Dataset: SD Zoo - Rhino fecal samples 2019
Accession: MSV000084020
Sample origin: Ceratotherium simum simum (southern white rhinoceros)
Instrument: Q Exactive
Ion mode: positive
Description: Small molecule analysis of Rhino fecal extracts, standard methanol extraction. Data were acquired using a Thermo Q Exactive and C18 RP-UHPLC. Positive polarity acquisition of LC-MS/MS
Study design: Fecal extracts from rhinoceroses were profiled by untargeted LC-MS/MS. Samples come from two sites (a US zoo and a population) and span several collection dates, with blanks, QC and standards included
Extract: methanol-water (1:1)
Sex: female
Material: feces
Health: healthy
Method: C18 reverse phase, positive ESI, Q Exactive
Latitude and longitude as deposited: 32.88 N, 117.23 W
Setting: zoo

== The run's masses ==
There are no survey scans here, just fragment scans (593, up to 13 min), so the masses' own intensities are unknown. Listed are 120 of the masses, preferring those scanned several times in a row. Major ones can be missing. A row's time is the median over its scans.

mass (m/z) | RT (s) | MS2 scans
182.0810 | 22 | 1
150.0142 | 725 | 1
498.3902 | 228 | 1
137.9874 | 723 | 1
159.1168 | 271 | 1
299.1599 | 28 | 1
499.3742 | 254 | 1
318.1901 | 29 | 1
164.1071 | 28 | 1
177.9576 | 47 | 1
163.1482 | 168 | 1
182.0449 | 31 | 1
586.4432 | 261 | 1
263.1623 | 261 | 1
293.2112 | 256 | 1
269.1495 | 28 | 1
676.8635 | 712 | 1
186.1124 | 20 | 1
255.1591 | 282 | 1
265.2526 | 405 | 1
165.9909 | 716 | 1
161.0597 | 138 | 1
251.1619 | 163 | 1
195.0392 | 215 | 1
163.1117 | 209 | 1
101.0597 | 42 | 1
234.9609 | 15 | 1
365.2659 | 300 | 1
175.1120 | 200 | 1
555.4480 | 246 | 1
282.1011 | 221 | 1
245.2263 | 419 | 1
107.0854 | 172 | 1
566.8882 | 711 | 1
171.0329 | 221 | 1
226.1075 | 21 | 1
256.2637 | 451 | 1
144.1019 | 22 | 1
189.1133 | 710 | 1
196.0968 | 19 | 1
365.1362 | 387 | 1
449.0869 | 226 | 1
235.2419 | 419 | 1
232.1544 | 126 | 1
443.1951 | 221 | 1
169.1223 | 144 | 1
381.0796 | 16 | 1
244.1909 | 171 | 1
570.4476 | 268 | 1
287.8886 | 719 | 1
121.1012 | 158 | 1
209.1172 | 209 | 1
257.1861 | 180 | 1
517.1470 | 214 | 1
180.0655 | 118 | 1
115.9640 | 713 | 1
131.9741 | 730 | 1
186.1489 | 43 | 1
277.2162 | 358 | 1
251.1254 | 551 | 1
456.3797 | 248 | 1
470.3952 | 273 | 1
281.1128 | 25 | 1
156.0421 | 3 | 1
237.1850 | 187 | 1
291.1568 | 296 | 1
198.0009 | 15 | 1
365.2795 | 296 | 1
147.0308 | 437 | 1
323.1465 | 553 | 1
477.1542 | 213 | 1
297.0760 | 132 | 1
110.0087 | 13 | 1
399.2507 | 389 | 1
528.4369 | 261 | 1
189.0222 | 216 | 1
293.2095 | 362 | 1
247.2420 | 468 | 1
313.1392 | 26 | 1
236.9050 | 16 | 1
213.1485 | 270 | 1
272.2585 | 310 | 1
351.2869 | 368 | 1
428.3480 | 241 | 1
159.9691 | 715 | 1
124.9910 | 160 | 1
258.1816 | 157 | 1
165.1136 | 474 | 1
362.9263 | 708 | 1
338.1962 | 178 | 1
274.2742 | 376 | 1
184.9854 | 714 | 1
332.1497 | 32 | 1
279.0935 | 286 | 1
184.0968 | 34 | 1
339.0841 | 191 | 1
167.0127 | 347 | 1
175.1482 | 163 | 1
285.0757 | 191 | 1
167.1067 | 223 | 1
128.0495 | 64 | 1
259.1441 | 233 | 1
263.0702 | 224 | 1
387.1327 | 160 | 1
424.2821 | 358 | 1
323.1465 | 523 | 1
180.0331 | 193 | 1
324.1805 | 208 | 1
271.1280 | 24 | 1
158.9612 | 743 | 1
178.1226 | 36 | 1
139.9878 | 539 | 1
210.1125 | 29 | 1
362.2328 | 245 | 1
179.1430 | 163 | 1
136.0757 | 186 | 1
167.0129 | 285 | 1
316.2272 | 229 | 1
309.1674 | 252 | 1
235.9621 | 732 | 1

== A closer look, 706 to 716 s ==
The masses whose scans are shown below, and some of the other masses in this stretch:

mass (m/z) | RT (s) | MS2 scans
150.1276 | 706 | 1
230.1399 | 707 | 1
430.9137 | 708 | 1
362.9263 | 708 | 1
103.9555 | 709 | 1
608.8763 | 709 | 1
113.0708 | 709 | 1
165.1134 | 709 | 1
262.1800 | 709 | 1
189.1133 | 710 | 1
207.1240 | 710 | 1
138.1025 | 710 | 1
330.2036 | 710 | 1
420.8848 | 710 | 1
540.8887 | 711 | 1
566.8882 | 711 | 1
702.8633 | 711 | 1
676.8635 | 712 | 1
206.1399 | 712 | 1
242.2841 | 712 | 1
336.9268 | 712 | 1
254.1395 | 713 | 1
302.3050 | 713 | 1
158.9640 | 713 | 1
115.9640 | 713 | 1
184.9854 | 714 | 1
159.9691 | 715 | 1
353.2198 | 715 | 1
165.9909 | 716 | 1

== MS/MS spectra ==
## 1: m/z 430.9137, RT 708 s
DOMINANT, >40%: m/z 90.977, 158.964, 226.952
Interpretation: Likely salt cluster ion. (p = 0.84)

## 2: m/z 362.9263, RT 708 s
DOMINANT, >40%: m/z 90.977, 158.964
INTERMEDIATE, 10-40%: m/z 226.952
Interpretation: Likely salt cluster ion. (p = 0.94)

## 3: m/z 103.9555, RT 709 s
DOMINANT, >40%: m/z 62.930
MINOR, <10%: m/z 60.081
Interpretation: Likely inorganic or metal-containing ion. This scan alone may not settle the call. (p = 0.78)

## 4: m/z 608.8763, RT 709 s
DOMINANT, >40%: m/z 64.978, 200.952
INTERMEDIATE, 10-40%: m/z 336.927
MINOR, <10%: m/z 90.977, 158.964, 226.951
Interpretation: Likely inorganic or metal-containing ion. (p = 0.80)

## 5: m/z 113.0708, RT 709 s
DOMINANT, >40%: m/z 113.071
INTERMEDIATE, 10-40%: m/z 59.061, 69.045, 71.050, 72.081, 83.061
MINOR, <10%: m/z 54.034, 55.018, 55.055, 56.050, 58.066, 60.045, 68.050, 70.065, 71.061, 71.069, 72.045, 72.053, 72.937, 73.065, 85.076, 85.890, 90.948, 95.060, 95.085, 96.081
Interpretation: Ion formula C5H9N2O+; adduct and structure open. (p = 1.00).
Fragment ions: 54.034 C3H4N+; 55.018 C3H3O+; 55.055 C4H7+; 56.050 C3H6N+; 58.066 C3H8N+; 59.061 C2H7N2+; 60.045 C2H6NO+; 68.050 C4H6N+; 69.045 C3H5N2+; 70.065 C4H8N+; 71.050 C4H7O+; 71.061 C3H7N2+; 72.045 C3H6NO+; 73.065 C4H9O+; 83.061 C4H7N2+; 85.076 C4H9N2+; 95.060 C5H7N2+; 113.071 C5H9N2O+ precursor

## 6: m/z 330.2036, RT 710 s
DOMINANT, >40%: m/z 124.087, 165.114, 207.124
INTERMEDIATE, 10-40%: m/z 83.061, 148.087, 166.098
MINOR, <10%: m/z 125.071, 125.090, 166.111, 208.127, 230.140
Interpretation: Tentative composition C16H24N7O+. Another ion of the same compound would help confirm this. (p = 0.59).
Fragment ions: 83.061 C4H7N2+; 124.087 C6H10N3+; 148.087 C8H10N3+; 165.114 C8H13N4+; 166.098 C8H12N3O+; 207.124 C10H15N4O+; 230.140 C12H16N5+

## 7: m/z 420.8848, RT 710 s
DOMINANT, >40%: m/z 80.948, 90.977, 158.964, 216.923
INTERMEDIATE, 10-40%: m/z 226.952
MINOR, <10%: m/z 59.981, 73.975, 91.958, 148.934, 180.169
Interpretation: Likely inorganic or metal-containing ion. (p = 0.80)

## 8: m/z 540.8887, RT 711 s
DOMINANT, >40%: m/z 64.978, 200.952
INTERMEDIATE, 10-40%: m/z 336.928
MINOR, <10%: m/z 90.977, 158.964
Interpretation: Likely inorganic or metal-containing ion. (p = 0.80)

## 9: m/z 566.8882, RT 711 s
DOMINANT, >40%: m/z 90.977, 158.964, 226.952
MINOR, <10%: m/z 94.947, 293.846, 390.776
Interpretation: Likely salt cluster ion. (p = 0.80)

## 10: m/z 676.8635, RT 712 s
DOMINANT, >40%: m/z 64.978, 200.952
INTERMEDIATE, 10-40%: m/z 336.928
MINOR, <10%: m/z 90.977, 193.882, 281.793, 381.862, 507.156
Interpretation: Likely inorganic or metal-containing ion. (p = 0.80)

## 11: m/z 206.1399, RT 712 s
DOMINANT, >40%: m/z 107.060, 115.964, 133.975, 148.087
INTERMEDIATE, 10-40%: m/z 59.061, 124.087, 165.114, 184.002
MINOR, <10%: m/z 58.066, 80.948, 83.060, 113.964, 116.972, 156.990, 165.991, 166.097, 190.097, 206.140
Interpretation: Ion formula C10H16N5+; adduct and structure open. Much of the strong signal is not assigned to this ion.

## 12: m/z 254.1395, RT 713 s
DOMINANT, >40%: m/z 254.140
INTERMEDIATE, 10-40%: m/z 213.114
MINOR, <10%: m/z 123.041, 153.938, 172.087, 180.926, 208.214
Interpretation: Tentative composition C14H16N5+. This scan alone may not settle the call.

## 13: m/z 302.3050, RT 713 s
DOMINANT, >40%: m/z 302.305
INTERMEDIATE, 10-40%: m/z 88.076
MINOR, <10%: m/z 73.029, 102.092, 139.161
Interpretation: Ion formula C18H40NO2+; adduct and structure open. (p = 0.92).
Fragment ions: 73.029 C3H5O2+; 88.076 C4H10NO+; 102.092 C5H12NO+; 302.305 C18H40NO2+ precursor

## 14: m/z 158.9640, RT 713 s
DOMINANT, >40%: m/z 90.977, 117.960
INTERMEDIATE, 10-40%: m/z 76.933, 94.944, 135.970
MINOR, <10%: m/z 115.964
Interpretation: Likely salt cluster ion. (p = 0.80)

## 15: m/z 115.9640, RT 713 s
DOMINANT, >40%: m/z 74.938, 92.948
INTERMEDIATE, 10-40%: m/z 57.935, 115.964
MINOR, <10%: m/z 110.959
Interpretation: Likely inorganic or metal-containing ion. (p = 0.80)

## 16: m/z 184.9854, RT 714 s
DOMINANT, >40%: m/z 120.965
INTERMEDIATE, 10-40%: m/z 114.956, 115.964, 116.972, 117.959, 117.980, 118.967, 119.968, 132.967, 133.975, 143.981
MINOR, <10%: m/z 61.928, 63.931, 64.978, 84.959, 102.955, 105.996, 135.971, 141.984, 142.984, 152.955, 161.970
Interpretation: Likely inorganic or metal-containing ion. (p = 0.80)

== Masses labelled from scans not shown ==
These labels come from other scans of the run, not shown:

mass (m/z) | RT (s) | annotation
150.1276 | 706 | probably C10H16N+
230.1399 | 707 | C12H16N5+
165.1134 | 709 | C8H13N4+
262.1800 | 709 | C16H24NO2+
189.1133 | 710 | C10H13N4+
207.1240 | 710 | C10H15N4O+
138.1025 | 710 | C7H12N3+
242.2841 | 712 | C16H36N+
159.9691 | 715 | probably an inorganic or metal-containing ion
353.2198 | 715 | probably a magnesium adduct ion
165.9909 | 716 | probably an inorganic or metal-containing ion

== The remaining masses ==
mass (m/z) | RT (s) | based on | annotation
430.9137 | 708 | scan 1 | probably a salt cluster ion
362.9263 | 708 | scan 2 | probably a salt cluster ion
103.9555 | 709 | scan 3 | probably an inorganic or metal-containing ion
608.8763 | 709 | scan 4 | probably an inorganic or metal-containing ion
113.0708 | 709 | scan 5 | C5H9N2O+
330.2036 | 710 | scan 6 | tentatively C16H24N7O+
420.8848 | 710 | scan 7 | probably an inorganic or metal-containing ion
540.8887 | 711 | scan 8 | probably an inorganic or metal-containing ion
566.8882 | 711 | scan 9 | probably a salt cluster ion
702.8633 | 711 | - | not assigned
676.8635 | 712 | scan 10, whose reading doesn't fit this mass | not assigned
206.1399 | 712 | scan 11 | probably C10H16N5+ (the spectrum may be mixed)
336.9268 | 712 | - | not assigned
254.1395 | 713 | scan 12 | tentatively C14H16N5+
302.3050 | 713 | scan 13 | C18H40NO2+
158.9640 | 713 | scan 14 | probably a salt cluster ion
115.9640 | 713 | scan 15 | probably an inorganic or metal-containing ion
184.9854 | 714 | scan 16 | probably an inorganic or metal-containing ion